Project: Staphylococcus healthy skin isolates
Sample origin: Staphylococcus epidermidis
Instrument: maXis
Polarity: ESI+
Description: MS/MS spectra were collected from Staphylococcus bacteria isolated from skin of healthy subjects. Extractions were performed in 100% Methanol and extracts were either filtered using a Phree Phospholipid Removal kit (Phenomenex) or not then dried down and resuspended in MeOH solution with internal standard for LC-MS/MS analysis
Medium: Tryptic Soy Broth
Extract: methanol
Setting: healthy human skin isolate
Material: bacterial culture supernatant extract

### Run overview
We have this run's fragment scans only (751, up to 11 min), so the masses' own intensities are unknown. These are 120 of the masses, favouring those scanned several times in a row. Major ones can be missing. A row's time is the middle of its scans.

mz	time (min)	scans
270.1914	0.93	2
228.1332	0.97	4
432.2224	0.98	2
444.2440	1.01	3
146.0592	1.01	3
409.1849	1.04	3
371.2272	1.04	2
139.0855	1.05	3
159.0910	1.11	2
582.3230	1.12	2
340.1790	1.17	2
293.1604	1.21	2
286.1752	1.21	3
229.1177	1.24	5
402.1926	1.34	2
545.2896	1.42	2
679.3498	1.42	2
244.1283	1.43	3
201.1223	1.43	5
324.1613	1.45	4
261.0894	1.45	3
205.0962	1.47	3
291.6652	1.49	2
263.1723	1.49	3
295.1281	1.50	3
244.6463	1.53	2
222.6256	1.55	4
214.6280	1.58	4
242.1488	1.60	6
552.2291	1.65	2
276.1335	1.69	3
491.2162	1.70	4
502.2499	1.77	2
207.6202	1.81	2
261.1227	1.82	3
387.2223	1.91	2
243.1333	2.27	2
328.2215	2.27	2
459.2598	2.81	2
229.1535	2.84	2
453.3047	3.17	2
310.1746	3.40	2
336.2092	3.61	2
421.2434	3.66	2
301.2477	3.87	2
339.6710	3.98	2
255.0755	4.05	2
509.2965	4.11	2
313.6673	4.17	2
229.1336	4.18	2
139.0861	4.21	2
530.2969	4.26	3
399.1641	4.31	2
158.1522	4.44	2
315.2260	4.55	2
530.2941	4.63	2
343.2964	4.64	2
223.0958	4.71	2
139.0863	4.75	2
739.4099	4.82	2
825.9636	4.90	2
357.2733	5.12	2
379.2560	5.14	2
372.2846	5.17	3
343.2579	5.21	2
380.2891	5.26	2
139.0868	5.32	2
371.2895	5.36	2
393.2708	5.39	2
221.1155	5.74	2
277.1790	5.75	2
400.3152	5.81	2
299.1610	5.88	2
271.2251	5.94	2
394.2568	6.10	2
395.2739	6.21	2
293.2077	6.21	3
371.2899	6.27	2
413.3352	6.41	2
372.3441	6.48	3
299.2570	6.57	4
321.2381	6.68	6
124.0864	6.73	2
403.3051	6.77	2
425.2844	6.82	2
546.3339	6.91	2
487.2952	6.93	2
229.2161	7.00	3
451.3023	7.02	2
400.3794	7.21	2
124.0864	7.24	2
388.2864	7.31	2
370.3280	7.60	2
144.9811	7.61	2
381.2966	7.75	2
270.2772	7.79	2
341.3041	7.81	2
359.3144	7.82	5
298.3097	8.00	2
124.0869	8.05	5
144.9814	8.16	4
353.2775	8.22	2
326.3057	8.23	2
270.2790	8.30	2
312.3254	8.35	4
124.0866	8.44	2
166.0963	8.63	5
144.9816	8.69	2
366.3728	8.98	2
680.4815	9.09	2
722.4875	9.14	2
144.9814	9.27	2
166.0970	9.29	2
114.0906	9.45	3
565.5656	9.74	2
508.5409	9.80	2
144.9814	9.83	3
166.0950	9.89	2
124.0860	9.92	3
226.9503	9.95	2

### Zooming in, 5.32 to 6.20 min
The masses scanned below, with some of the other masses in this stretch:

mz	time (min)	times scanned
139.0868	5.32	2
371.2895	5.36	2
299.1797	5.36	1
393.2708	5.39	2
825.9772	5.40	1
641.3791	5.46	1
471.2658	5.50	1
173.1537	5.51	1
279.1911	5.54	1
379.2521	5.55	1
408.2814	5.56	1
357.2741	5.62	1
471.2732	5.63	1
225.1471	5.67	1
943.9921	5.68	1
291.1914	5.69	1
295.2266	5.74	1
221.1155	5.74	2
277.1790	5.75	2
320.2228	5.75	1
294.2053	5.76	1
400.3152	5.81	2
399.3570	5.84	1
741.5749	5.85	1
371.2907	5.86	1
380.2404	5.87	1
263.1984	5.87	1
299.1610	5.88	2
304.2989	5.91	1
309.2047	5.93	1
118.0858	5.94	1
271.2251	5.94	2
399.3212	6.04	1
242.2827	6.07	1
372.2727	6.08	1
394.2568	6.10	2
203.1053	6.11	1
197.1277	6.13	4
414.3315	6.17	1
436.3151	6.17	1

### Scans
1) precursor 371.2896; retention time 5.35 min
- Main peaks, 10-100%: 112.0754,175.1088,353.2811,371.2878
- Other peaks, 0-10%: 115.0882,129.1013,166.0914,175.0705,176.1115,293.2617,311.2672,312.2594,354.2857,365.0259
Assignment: Ion C20H39N2O4+, likely [M+H]+ of C20H38N2O4; structure open. Likely class: Carboxylic acids and derivatives.
Peaks: m/z 112.0754 C6H10NO+ | m/z 129.1013 C6H13N2O+ | m/z 175.0705 C6H11N2O4+ loss of C14H28 | m/z 175.1088 C7H15N2O3+ loss of C13H24O | m/z 311.2672 C18H35N2O2+ loss of C2H4O2 | m/z 353.2811 C20H37N2O3+ loss of H2O | m/z 371.2878 precursor
Ranked candidates for C20H38N2O4 [M+H]+: CCCCCCCCCCCCC(=O)NC(CCCNC(C)=O)C(=O)O (in silico): 15% | CCCCCCCCCCCCC(=O)NCCCC(NC(C)=O)C(=O)O (in silico): 7% | not listed: 78%

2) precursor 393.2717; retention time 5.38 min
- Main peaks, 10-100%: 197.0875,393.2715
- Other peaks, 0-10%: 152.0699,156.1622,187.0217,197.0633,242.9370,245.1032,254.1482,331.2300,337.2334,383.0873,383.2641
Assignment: Comes out with scan 1, and the two masses fit one molecule, C20H38N2O4, as [M+H]+ there and [M+Na]+ here. The ion is then C20H38N2NaO4+.
Peaks: m/z 197.0875 C7H14N2NaO3+ loss of C13H24O | m/z 393.2715 precursor

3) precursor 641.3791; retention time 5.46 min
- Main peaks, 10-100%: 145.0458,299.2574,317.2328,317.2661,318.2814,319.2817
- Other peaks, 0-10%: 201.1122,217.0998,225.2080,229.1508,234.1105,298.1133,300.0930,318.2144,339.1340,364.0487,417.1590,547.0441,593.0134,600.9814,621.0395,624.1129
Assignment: Ion C30H57O14+, likely [M+H]+ of C30H56O14; structure open. A better scan would help confirm this.
Peaks: m/z 201.1122 C10H17O4+ | m/z 217.0998 C17H13+ | m/z 299.2574 C18H35O3+ | m/z 317.2328 C17H33O5+ | m/z 317.2661 C18H37O4+ | m/z 319.2817 C18H39O4+ | m/z 339.1340 C24H19O2+ | m/z 417.1590 C15H29O13+

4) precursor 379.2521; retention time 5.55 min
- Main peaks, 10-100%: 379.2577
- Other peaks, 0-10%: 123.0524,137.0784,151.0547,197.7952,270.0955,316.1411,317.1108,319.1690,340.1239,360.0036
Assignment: Best ion formula, uncertain: C19H36N2NaO4+. This ion alone may not settle the call.

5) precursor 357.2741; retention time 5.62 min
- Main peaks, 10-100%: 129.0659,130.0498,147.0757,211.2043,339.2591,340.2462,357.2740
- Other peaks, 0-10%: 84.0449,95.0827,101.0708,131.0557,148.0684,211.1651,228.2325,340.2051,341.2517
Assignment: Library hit: Gln-C14:0; C19H36N2O4; [M+H]+; CCCCCCCCCCCCCC(=O)NC(CCC(N)=O)C(=O)O. Chain, branch and double-bond positions are not determined.
Peaks: m/z 84.0449 C4H6NO+ | m/z 101.0708 C4H9N2O+ | m/z 129.0659 C5H9N2O2+ | m/z 130.0498 C5H8NO3+ | m/z 147.0757 C5H11N2O3+ | m/z 211.2043 C14H27O+ loss of C5H10N2O3 | m/z 228.2325 C14H30NO+ loss of C5H7NO3 | m/z 340.2462 C19H34NO4+ loss of NH3 | m/z 357.2740 precursor

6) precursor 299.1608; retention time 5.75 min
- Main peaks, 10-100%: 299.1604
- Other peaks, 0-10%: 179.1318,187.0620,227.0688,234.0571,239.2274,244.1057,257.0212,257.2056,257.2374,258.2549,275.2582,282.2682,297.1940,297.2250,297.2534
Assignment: Best ion formula, uncertain: C17H24NaO3+. This ion alone may not settle the call.

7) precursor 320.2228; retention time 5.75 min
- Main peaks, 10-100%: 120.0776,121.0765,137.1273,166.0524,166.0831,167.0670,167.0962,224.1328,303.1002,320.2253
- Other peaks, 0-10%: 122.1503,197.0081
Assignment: Best ion formula, uncertain: C19H30NO3+. Some main peaks are unassigned, so the spectrum may be mixed.

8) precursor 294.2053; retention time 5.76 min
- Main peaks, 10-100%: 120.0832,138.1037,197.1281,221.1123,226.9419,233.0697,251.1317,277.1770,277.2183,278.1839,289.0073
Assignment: Best ion formula, uncertain: C17H28NO3+. Some main peaks are unassigned, so the spectrum may be mixed.

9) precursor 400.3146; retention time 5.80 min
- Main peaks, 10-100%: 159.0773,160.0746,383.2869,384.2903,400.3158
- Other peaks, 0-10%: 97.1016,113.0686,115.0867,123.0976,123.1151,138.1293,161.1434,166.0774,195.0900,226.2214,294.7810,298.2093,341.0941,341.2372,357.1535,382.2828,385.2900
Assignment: Ion C21H42N3O4+, likely [M+H]+ of C21H41N3O4; structure open. Likely class: Carboxylic acids and derivatives.
Peaks: m/z 97.1016 C7H13+ | m/z 123.1151 C9H15+ | m/z 159.0773 C6H11N2O3+ | m/z 160.0746 C10H10NO+ | m/z 383.2869 C21H39N2O4+ loss of NH3 | m/z 400.3158 precursor
Ranked candidates for C21H41N3O4 [M+H]+: Citrulline-C15:0, CCCCCCCCCCCCCCC(=O)NC(CCCNC(N)=O)C(=O)O (in silico): 9% | not listed: 91%

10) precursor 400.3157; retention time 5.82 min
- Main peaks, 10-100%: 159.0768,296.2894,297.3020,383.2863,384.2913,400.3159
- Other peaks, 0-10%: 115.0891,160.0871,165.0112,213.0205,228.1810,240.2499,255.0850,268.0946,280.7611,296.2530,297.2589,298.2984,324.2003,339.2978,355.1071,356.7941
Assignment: Ion C21H42N3O4+, likely [M+H]+ of C21H41N3O4; structure open. Likely class: Carboxylic acids and derivatives. A better scan would help confirm this.
Peaks: m/z 159.0768 C6H11N2O3+ | m/z 160.0871 C9H10N3+ | m/z 339.2978 C20H39N2O2+ loss of CH3NO2 | m/z 383.2863 C21H39N2O4+ loss of NH3 | m/z 400.3159 precursor
Ranked candidates for C21H41N3O4 [M+H]+: Citrulline-C15:0, CCCCCCCCCCCCCCC(=O)NC(CCCNC(N)=O)C(=O)O (in silico): 8% | not listed: 92%

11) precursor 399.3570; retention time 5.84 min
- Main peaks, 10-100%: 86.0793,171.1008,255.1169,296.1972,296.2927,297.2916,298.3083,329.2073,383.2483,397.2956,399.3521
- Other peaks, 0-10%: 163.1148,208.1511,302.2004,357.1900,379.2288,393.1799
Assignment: Tentatively pendecamaine, CCCCCCCCCCCCCCCC(=O)NCCC[N+](C)(C)CC(=O)[O-] or a related isomer (C23H46N2O3, [M+H]+).
Peaks: m/z 171.1008 C9H15O3+ | m/z 296.2927 C19H38NO+ loss of C4H9NO2 | m/z 297.2916 C18H37N2O+ loss of C5H10O2 | m/z 298.3083 C19H40NO+ loss of C4H7NO2

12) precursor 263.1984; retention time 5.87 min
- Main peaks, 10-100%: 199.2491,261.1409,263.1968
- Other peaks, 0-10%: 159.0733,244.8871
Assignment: Composition C15H28NaO2+; not identified further. This ion alone may not settle the call.

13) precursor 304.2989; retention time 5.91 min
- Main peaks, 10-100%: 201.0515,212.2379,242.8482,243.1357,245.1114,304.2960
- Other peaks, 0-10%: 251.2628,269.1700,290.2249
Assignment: Best ion formula, uncertain: C21H38N+.

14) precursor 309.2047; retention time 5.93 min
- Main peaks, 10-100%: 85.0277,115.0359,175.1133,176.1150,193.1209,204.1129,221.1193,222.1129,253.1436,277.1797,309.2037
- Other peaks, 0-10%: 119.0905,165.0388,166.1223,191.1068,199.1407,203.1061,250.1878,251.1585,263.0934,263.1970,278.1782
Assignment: Best ion formula, uncertain: C18H29O4+.
Peaks: m/z 85.0277 C4H5O2+ | m/z 175.1133 C12H15O+ loss of C6H14O3 | m/z 191.1068 C12H15O2+ loss of C6H14O2 | m/z 193.1209 C12H17O2+ loss of C6H12O2 | m/z 221.1193 C13H17O3+ loss of C5H12O | m/z 253.1436 C14H21O4+ loss of C4H8 | m/z 277.1797 C17H25O3+ loss of CH4O | m/z 309.2037 precursor
Ranked candidates for C18H28O4 [M+H]+: 5-O-Methylembelin, CCCCCCCCCCCC1=C(O)C(=O)C=C(OC)C1=O: 33% | COC(=O)CCCC(C)(C)c1cc(O)c(C(C)(C)C)cc1O: 6% | CCc1c(C)c(C)c(C)c(OCOC)c1C(=O)OC(C)(C)C: 4% | not listed: 57%

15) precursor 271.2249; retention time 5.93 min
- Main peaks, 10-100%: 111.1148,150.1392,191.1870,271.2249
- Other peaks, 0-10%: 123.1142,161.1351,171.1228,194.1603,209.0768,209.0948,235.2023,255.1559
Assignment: Best ion formula, uncertain: C16H31O3+. A better scan would help confirm this.

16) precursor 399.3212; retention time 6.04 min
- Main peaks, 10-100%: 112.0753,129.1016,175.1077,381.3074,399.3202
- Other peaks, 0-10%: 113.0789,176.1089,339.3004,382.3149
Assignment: Ion C22H43N2O4+, likely [M+H]+ of C22H42N2O4; structure open. Likely class: Carboxylic acids and derivatives.
Peaks: m/z 112.0753 C6H10NO+ | m/z 129.1016 C6H13N2O+ | m/z 175.1077 C7H15N2O3+ | m/z 339.3004 C20H39N2O2+ loss of C2H4O2 | m/z 381.3074 C22H41N2O3+ loss of H2O | m/z 399.3202 precursor
Ranked candidates for C22H42N2O4 [M+H]+: CCCCCCCCCCCCCCC(=O)NC(CCCNC(C)=O)C(=O)O (in silico): 15% | CCCCCCCCCCCCCCC(=O)NCCCC(NC(C)=O)C(=O)O (in silico): 5% | not listed: 80%

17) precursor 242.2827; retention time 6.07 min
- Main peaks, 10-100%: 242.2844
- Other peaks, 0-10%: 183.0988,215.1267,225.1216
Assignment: Best ion formula, uncertain: C16H36N+.

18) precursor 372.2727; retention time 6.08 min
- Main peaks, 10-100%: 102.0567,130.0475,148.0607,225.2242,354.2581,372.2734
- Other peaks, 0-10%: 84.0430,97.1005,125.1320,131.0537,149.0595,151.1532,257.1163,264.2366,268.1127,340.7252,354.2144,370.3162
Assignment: Ion C20H38NO5+, likely [M+H]+ of C20H37NO5; structure open. A better scan would help confirm this.
Peaks: m/z 97.1005 C7H13+ | m/z 102.0567 C4H8NO2+ | m/z 148.0607 C5H10NO4+ | m/z 149.0595 C9H9O2+ | m/z 372.2734 precursor

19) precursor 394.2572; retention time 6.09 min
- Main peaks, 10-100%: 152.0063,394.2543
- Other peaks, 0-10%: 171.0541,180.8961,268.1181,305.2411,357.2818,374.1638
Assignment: Comes out with scan 18, and the two masses fit one molecule, C20H37NO5, as [M+H]+ there and [M+Na]+ here. The ion is then C20H37NNaO5+.
Peaks: m/z 268.1181 C11H19NNaO5+ loss of C9H18 | m/z 305.2411 C18H34NaO2+ loss of C2H3NO3 | m/z 394.2543 precursor

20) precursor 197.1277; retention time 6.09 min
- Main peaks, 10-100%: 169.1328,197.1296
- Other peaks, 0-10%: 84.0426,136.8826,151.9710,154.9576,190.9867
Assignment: Best ion formula, uncertain: C10H17N2O2+. Possibly formed in the source.
Peaks: m/z 84.0426 C4H6NO+ loss of C6H11NO | m/z 169.1328 C9H17N2O+ loss of CO | m/z 197.1296 precursor

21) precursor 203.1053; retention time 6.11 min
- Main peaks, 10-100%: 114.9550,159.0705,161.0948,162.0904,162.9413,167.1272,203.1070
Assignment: Tentatively CC(=O)c1ccc2c(c1)C=CC(C)(C)O2 (C13H14O2, [M+H]+).
Peaks: m/z 161.0948 C11H13O+ loss of C2H2O | m/z 203.1070 precursor
Ranked candidates for C13H14O2 [M+H]+: CC(=O)c1ccc2c(c1)C=CC(C)(C)O2: 52% | octadecanoyl-[ACP], C=C(C)C1Cc2cc(C(C)=O)ccc2O1: 3% | not listed: 45%

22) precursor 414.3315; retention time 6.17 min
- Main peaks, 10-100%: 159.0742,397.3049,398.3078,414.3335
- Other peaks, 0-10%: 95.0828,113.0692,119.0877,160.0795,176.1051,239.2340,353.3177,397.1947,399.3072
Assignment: Ion C22H44N3O4+, likely [M+H]+ of C22H43N3O4; structure open. Likely class: Carboxylic acids and derivatives.
Peaks: m/z 113.0692 C5H9N2O+ | m/z 397.3049 C22H41N2O4+ loss of NH3 | m/z 414.3335 precursor
Ranked candidates for C22H43N3O4 [M+H]+: Citrulline-C16:0, CCCCCCCCCCCCCCCC(=O)NC(CCCNC(N)=O)C(=O)O (in silico): 17% | not listed: 83%

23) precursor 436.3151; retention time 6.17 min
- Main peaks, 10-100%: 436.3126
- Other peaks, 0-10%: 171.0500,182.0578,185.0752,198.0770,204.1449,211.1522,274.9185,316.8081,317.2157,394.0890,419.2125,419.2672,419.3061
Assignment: Elutes with scan 22, and the two masses fit one molecule, C22H43N3O4, as [M+H]+ there and [M+Na]+ here. The ion is then C22H43N3NaO4+.
Peaks: m/z 198.0770 C9H12NO4+ | m/z 204.1449 C10H19N3Na+ | m/z 317.2157 C17H30N2NaO2+ loss of C5H13NO2 | m/z 436.3126 precursor

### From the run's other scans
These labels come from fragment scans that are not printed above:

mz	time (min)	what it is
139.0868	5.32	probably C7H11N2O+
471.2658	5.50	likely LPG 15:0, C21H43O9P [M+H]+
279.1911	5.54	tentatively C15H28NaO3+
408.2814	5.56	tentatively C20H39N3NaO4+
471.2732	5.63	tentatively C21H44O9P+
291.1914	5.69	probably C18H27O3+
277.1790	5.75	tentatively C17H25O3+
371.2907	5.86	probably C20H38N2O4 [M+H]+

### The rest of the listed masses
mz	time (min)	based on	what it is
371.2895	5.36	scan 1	probably C20H38N2O4 [M+H]+
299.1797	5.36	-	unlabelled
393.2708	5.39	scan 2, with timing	probably [M+Na]+ of the molecule that gives 371.2895 (C20H38N2O4)
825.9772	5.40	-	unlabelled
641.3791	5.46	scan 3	probably C30H56O14 [M+H]+
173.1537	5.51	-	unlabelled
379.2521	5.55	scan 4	tentatively C19H36N2NaO4+
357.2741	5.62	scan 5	putatively Gln-C14:0 or an isomer, C19H36N2O4 [M+H]+
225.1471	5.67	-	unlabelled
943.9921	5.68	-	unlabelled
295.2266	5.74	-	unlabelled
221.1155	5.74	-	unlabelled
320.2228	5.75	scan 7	tentatively C19H30NO3+ (the spectrum may be mixed)
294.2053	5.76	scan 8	tentatively C17H28NO3+ (the spectrum may be mixed)
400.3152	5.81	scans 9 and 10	probably C21H41N3O4 [M+H]+
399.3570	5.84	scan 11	tentatively pendecamaine or an isomer, C23H46N2O3 [M+H]+, usually a lab contaminant
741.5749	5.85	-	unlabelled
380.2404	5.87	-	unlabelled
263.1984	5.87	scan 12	probably C15H28NaO2+
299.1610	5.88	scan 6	tentatively C17H24NaO3+
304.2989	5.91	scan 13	tentatively C21H38N+
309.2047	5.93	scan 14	tentatively C18H29O4+
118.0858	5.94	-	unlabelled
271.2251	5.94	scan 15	tentatively C16H31O3+
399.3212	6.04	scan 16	probably C22H42N2O4 [M+H]+
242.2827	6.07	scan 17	tentatively C16H36N+
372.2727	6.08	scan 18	probably C20H37NO5 [M+H]+
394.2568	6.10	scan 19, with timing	probably [M+Na]+ of the molecule that gives 372.2727 (C20H37NO5)
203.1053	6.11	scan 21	tentatively CC(=O)c1ccc2c(c1)C=CC(C)(C)O2, C13H14O2 [M+H]+
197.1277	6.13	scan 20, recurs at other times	tentatively C10H17N2O2+ (perhaps background, or a peak's tail)
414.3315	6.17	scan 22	probably C22H43N3O4 [M+H]+
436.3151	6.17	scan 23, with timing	probably [M+Na]+ of the molecule that gives 414.3315 (C22H43N3O4)

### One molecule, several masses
- At 5.36 min, 2 masses probably come from one molecule, C20H38N2O4: 371.2895 [M+H]+ and 393.2708 [M+Na]+.
- At 6.08 min, 2 masses probably come from one molecule, C20H37NO5: 372.2727 [M+H]+ and 394.2568 [M+Na]+.
- At 6.17 min, 2 masses probably come from one molecule, C22H43N3O4: 414.3315 [M+H]+ and 436.3151 [M+Na]+.